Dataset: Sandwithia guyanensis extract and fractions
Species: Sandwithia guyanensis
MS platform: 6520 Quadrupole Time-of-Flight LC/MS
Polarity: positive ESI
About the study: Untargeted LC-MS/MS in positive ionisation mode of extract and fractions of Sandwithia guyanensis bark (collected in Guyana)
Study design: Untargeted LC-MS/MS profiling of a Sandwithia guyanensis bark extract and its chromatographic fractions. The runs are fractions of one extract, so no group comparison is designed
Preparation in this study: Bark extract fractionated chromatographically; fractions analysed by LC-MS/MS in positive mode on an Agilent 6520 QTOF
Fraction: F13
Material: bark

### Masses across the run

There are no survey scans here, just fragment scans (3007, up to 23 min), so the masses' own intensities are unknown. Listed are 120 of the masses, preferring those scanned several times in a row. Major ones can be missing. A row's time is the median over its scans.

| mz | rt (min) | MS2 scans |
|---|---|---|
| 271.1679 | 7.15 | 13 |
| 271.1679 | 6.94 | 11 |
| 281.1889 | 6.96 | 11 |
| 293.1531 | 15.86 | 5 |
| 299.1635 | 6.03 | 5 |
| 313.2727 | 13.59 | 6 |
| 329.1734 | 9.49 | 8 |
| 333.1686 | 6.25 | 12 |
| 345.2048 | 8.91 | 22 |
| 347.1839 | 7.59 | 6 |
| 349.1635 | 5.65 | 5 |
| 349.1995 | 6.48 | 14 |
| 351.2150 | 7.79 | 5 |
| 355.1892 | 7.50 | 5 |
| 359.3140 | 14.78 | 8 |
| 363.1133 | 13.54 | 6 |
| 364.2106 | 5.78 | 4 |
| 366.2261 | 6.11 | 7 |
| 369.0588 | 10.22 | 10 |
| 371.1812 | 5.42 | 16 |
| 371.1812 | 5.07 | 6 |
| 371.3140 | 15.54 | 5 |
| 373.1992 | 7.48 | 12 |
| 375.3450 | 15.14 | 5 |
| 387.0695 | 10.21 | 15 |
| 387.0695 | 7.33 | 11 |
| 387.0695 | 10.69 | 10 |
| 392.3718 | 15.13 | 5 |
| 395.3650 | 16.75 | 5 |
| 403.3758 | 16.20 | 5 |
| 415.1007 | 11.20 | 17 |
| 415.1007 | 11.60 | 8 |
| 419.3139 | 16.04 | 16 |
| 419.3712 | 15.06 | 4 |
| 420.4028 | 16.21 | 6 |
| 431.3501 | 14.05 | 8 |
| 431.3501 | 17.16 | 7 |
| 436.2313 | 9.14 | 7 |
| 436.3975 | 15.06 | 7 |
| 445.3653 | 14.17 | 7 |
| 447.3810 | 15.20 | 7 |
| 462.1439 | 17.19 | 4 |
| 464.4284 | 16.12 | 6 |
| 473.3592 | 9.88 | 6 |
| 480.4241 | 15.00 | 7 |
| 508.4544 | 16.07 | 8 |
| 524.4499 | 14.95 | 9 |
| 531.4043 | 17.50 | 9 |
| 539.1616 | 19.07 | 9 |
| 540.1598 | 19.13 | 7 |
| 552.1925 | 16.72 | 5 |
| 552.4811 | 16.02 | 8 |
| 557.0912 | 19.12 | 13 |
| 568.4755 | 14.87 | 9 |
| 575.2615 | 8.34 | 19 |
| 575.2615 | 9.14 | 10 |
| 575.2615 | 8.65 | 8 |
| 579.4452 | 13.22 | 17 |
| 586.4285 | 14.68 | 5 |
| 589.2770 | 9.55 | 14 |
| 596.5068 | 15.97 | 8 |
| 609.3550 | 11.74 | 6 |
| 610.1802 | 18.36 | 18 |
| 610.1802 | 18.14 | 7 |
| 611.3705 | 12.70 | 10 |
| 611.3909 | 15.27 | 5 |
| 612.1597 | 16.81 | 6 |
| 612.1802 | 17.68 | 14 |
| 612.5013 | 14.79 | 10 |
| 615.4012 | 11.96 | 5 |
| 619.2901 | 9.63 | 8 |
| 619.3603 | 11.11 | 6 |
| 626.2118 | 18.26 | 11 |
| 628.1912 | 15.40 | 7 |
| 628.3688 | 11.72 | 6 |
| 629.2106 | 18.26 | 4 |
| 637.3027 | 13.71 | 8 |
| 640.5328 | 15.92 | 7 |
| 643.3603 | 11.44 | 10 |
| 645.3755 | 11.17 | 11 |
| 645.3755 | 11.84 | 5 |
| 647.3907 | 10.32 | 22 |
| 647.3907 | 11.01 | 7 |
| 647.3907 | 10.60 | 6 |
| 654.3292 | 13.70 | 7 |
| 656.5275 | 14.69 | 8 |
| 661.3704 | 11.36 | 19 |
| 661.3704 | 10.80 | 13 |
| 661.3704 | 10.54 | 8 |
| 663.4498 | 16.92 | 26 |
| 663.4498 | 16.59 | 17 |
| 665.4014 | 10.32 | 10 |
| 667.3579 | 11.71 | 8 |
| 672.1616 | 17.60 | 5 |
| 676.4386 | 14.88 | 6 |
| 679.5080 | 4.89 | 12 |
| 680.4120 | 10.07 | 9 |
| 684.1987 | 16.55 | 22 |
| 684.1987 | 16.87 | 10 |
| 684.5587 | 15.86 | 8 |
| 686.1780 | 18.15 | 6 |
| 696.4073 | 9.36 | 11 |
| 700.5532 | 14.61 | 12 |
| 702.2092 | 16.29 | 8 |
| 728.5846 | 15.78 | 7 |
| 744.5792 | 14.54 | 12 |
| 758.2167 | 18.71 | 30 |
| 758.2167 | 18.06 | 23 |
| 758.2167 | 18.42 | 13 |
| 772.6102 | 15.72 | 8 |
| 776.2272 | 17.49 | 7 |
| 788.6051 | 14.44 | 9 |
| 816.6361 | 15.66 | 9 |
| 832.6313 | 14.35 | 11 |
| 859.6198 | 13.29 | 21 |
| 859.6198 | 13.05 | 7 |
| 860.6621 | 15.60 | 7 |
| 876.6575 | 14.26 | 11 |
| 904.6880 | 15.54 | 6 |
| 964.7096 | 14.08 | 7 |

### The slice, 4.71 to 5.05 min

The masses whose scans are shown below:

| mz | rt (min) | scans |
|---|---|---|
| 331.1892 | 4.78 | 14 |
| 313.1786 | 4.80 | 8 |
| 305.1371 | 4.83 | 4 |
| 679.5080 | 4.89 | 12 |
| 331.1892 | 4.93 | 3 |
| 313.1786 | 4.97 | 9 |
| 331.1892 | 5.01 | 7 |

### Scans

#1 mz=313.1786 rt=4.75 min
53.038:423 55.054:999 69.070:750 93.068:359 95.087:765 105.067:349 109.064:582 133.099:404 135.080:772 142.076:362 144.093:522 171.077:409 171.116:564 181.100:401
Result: Peaks explained: 135.080 C9H11O+, 69.070 C5H9+, 55.054 C4H7+. Composition C20H25O3+; not identified further.

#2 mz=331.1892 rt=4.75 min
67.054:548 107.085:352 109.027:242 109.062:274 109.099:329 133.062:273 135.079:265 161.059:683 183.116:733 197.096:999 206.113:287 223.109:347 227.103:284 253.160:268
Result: Fragments: 253.160 C18H21O+, 197.096 C14H13O+, 161.059 C10H9O2+, 67.054 C5H7+. Composition C20H27O4+; not identified further.

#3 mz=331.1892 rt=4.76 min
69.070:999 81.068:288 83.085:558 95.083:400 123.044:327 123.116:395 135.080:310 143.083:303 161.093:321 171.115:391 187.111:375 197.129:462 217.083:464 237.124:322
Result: Ion C20H27O4+, likely [M+H]+ of C20H26O4; structure open. Much of the strong signal is not assigned to this ion.

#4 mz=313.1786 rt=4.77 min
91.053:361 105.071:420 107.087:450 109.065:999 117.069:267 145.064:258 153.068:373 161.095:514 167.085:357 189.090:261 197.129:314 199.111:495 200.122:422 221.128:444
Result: Assigned ions: 199.111 C14H15O+, 167.085 C13H11+, 109.065 C7H9O+, 105.071 C8H9+. Composition C20H25O3+; not identified further.

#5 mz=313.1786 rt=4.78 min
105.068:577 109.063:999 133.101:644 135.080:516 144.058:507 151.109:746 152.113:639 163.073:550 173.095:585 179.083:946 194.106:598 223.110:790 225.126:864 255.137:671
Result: Assigned ions: 173.095 C12H13O+, 135.080 C9H11O+, 133.101 C10H13+. Best ion formula, uncertain: C20H25O3+. Much of the strong signal is not assigned to this ion.

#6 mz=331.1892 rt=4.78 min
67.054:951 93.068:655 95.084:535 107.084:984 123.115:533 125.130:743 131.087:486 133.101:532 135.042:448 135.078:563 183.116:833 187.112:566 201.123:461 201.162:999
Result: Assigned product ions: 187.112 C13H15O+, 133.101 C10H13+, 67.054 C5H7+. Ion C20H27O4+, likely [M+H]+ of C20H26O4; structure open. Much of the strong signal is not assigned to this ion.

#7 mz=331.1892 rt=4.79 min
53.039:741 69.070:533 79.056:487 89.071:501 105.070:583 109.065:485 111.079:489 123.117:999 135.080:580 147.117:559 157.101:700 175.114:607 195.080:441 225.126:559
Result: Peaks explained: 157.101 C12H13+, 123.117 C9H15+, 105.070 C8H9+, 53.039 C4H5+. Composition C20H27O4+; not identified further.

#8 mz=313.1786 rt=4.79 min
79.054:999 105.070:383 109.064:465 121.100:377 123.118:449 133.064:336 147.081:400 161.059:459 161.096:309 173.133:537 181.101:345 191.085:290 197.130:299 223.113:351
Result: Assigned ions: 173.133 C13H17+, 79.054 C6H7+. Ion C20H25O3+, likely [M+H]+ of C20H24O3; structure open.
Candidates for C20H24O3 [M+H]+, with the chance of each: Jatrophone, CC1=CC2=CC(C)CC23OC(=C(C)C3=O)CC(C)(C)C=CC1=O, p=0.13; 2-ethyl-3,4-bis(3-methylphenoxy)oxolane, CCC1OCC(Oc2cccc(C)c2)C1Oc1cccc(C)c1, p=0.04; 2-ethyl-3,4-bis(2-methylphenoxy)oxolane, CCC1OCC(Oc2ccccc2C)C1Oc1ccccc1C, p=0.03; not listed, p=0.80

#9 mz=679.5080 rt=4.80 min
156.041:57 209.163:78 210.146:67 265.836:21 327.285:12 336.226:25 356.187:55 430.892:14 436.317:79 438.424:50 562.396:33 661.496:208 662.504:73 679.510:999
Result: Composition C36H67N6O6+; not identified further. Class: Lactams. A better scan would help confirm this.

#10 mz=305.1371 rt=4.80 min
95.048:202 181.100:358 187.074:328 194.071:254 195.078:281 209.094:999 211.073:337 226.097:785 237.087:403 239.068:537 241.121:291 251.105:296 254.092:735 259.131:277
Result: Composition C17H21O5+; not identified further. A better scan would help confirm this.

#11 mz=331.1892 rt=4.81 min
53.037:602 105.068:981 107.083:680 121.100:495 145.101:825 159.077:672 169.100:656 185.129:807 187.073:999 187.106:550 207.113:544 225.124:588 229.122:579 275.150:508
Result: Fragment formulas: 229.122 C15H17O2+, 145.101 C11H13+. Composition C20H27O4+; not identified further. Much of the strong signal is not assigned to this ion.

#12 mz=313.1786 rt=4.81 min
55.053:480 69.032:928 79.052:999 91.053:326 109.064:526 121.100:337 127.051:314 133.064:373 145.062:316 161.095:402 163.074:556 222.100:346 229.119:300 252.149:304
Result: Fragments: 133.064 C9H9O+, 109.064 C7H9O+. Best ion formula, uncertain: C20H25O3+. Much of the strong signal is not assigned to this ion.

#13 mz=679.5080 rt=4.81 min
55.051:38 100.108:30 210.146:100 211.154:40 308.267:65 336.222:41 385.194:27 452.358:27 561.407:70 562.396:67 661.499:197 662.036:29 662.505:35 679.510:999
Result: Best ion formula, uncertain: C36H67N6O6+. A better scan would help confirm this.

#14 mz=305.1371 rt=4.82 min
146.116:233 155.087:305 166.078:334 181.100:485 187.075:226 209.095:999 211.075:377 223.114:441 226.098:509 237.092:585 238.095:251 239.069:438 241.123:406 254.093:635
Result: Peaks explained: 241.123 C16H17O2+, 237.092 C16H13O2+, 211.075 C14H11O2+, 187.075 C12H11O2+. Composition C17H21O5+; not identified further.

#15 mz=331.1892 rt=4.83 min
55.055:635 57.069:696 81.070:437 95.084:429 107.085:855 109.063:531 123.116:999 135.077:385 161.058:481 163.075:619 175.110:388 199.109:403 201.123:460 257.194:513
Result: Assigned product ions: 107.085 C8H11+, 57.069 C4H9+. Ion C20H27O4+, likely [M+H]+ of C20H26O4; structure open.

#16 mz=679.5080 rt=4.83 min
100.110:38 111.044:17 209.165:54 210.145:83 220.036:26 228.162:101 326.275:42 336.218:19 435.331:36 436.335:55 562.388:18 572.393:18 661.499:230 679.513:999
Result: [M+H]+ of C36H66N6O6; a weak lead is O=C1CCCCC(=O)NCCCCCCNC(=O)CCCCC(=O)NCCCCCCNC(=O)CCCCC(=O)NCCCCCCN1 or something close to it. Class: Lactams. A better scan would help confirm this.
Candidates for C36H66N6O6 [M+H]+, with the chance of each: O=C1CCCCC(=O)NCCCCCCNC(=O)CCCCC(=O)NCCCCCCNC(=O)CCCCC(=O)NCCCCCCN1, p=0.29; not listed, p=0.71

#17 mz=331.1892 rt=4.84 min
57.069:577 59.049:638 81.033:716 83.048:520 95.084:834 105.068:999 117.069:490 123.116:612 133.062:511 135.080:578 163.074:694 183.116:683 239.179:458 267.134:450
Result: Ion C20H27O4+, likely [M+H]+ of C20H26O4; structure open.

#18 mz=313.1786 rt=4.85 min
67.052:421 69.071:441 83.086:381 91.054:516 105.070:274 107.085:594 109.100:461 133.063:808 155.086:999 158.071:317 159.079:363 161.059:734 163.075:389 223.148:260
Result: Composition C20H25O3+; not identified further.

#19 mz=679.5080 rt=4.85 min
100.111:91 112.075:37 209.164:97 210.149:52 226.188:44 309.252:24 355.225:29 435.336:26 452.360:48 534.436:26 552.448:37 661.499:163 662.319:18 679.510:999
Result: [M+H]+ of C36H66N6O6; a weak lead is O=C1CCCCC(=O)NCCCCCCNC(=O)CCCCC(=O)NCCCCCCNC(=O)CCCCC(=O)NCCCCCCN1 or something close to it. Class: Lactams. A better scan would help confirm this.
Candidates for C36H66N6O6 [M+H]+, with the chance of each: O=C1CCCCC(=O)NCCCCCCNC(=O)CCCCC(=O)NCCCCCCNC(=O)CCCCC(=O)NCCCCCCN1, p=0.29; not listed, p=0.71

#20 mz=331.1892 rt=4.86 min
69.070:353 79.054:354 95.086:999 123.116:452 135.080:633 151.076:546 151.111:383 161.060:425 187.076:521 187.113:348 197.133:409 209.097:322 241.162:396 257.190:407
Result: Ion C20H27O4+, likely [M+H]+ of C20H26O4; structure open.
Candidates for C20H26O4 [M+H]+, with the chance of each: CC1=CC(=O)C2C(C)(C)CCCC2(C)C1C=CC1=CC(O)OC1=O, p=0.09; hedychilactone D, CC1=C(O)C(=O)C2C(C)(C)CCCC2(C)C1C=CC1=CC(=O)OC1, p=0.03; not listed, p=0.88

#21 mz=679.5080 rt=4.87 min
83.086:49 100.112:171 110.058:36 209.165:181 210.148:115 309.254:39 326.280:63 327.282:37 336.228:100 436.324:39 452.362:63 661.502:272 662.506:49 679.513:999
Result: Fragment formulas: 661.502 C36H65N6O5+, 336.228 C18H30N3O3+, 209.165 C12H21N2O+, 100.112 C6H14N+. [M+H]+ of C36H66N6O6; a weak lead is O=C1CCCCC(=O)NCCCCCCNC(=O)CCCCC(=O)NCCCCCCNC(=O)CCCCC(=O)NCCCCCCN1 or something close to it. Class: Lactams.
Candidates for C36H66N6O6 [M+H]+, with the chance of each: O=C1CCCCC(=O)NCCCCCCNC(=O)CCCCC(=O)NCCCCCCNC(=O)CCCCC(=O)NCCCCCCN1, p=0.35; not listed, p=0.65

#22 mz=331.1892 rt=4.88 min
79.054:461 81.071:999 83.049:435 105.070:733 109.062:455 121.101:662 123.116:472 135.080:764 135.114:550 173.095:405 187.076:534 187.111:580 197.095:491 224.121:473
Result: Fragment formulas: 135.080 C9H11O+, 81.071 C6H9+. Ion C20H27O4+, likely [M+H]+ of C20H26O4; structure open.

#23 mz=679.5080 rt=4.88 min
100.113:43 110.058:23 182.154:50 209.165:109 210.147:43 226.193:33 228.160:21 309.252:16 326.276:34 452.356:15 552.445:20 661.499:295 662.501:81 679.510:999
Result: Peaks explained: 661.499 C36H65N6O5+, 209.165 C12H21N2O+, 182.154 C11H20NO+, 100.113 C6H14N+. [M+H]+ of C36H66N6O6; best candidate, uncertain: O=C1CCCCC(=O)NCCCCCCNC(=O)CCCCC(=O)NCCCCCCNC(=O)CCCCC(=O)NCCCCCCN1.
Candidates for C36H66N6O6 [M+H]+, with the chance of each: O=C1CCCCC(=O)NCCCCCCNC(=O)CCCCC(=O)NCCCCCCNC(=O)CCCCC(=O)NCCCCCCN1, p=0.56; not listed, p=0.44

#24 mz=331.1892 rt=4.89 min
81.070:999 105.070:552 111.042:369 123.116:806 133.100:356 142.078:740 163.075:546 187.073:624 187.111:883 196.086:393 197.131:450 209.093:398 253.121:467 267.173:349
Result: Ion C20H27O4+, likely [M+H]+ of C20H26O4; structure open.

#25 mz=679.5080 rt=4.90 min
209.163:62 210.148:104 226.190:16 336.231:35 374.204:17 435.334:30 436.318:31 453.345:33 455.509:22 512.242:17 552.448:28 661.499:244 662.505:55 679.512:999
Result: [M+H]+ of C36H66N6O6; best candidate, uncertain: O=C1CCCCC(=O)NCCCCCCNC(=O)CCCCC(=O)NCCCCCCNC(=O)CCCCC(=O)NCCCCCCN1. A better scan would help confirm this.
Candidates for C36H66N6O6 [M+H]+, with the chance of each: O=C1CCCCC(=O)NCCCCCCNC(=O)CCCCC(=O)NCCCCCCNC(=O)CCCCC(=O)NCCCCCCN1, p=0.54; not listed, p=0.46

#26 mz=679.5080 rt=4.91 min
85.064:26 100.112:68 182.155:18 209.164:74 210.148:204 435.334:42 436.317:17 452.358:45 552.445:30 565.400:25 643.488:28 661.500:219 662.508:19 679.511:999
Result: Peaks explained: 661.500 C36H65N6O5+, 435.334 C24H43N4O3+, 100.112 C6H14N+, 85.064 C5H9O+. [M+H]+ of C36H66N6O6; best candidate, uncertain: O=C1CCCCC(=O)NCCCCCCNC(=O)CCCCC(=O)NCCCCCCNC(=O)CCCCC(=O)NCCCCCCN1.
Candidates for C36H66N6O6 [M+H]+, with the chance of each: O=C1CCCCC(=O)NCCCCCCNC(=O)CCCCC(=O)NCCCCCCNC(=O)CCCCC(=O)NCCCCCCN1, p=0.55; not listed, p=0.45

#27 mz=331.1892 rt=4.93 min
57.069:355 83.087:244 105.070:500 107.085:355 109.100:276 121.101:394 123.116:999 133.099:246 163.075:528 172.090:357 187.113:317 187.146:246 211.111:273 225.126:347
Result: Ion C20H27O4+, likely [M+H]+ of C20H26O4; structure open.

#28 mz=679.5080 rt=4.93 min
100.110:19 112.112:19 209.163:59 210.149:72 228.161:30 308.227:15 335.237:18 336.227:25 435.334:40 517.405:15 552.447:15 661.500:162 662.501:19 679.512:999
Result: [M+H]+ of C36H66N6O6; best candidate, uncertain: O=C1CCCCC(=O)NCCCCCCNC(=O)CCCCC(=O)NCCCCCCNC(=O)CCCCC(=O)NCCCCCCN1.
Candidates for C36H66N6O6 [M+H]+, with the chance of each: O=C1CCCCC(=O)NCCCCCCNC(=O)CCCCC(=O)NCCCCCCNC(=O)CCCCC(=O)NCCCCCCN1, p=0.56; not listed, p=0.44

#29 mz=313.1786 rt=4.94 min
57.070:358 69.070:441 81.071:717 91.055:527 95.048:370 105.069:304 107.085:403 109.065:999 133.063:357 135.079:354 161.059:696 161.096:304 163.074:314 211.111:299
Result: Ion C20H25O3+, likely [M+H]+ of C20H24O3; structure open.

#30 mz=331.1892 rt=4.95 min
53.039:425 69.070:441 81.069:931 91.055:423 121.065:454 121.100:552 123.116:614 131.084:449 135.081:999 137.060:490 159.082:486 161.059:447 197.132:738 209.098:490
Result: Peaks explained: 135.081 C9H11O+, 123.116 C9H15+, 121.100 C9H13+, 81.069 C6H9+. Ion C20H27O4+, likely [M+H]+ of C20H26O4; structure open.

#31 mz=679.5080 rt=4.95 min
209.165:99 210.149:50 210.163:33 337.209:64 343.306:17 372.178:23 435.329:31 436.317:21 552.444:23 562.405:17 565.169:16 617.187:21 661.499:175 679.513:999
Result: Fragment formulas: 661.499 C36H65N6O5+, 337.209 C13H29N4O6+, 210.149 C12H20NO2+, 209.165 C12H21N2O+. Best ion formula, uncertain: C36H67N6O6+.
Candidates for C36H66N6O6 [M+H]+, with the chance of each: O=C1CCCCC(=O)NCCCCCCNC(=O)CCCCC(=O)NCCCCCCNC(=O)CCCCC(=O)NCCCCCCN1, p=0.20; O=C1CCCCCNC(=O)CCCCCNC(=O)CCCCCNC(=O)CCCCCNC(=O)CCCCCNC(=O)CCCCCN1, p=0.11; not listed, p=0.69

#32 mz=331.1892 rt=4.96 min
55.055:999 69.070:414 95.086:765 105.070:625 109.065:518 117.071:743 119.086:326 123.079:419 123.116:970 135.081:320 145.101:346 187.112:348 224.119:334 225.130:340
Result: Ion C20H27O4+, likely [M+H]+ of C20H26O4; structure open.

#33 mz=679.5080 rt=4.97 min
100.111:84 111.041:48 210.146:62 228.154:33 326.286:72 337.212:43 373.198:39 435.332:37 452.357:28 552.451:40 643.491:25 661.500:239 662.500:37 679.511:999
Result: [M+H]+ of C36H66N6O6; best candidate, uncertain: O=C1CCCCC(=O)NCCCCCCNC(=O)CCCCC(=O)NCCCCCCNC(=O)CCCCC(=O)NCCCCCCN1. A better scan would help confirm this.
Candidates for C36H66N6O6 [M+H]+, with the chance of each: O=C1CCCCC(=O)NCCCCCCNC(=O)CCCCC(=O)NCCCCCCNC(=O)CCCCC(=O)NCCCCCCN1, p=0.54; not listed, p=0.46

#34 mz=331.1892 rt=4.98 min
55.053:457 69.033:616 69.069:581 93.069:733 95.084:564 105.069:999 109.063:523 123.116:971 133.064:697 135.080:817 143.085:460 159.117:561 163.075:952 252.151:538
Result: Ion C20H27O4+, likely [M+H]+ of C20H26O4; structure open.

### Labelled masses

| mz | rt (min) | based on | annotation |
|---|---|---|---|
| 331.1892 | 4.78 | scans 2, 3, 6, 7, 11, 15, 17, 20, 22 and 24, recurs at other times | probably C20H26O4 [M+H]+ (the spectrum may be mixed) (perhaps background, or a peak's tail) |
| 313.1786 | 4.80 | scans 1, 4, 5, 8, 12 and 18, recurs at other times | probably C20H24O3 [M+H]+ (perhaps background, or a peak's tail) |
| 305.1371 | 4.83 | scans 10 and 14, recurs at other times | probably C17H21O5+ (perhaps background, or a peak's tail) |
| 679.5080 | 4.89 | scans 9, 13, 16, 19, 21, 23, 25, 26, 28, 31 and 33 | tentatively O=C1CCCCC(=O)NCCCCCCNC(=O)CCCCC(=O)NCCCCCCNC(=O)CCCCC(=O)NCCCCCCN1 or an isomer, C36H66N6O6 [M+H]+, usually a lab contaminant |
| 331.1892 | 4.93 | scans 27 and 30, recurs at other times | probably C20H26O4 [M+H]+ (perhaps background, or a peak's tail) |
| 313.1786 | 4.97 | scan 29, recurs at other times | probably C20H24O3 [M+H]+ (perhaps background, or a peak's tail) |
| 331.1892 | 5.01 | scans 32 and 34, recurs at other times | probably C20H26O4 [M+H]+ (perhaps background, or a peak's tail) |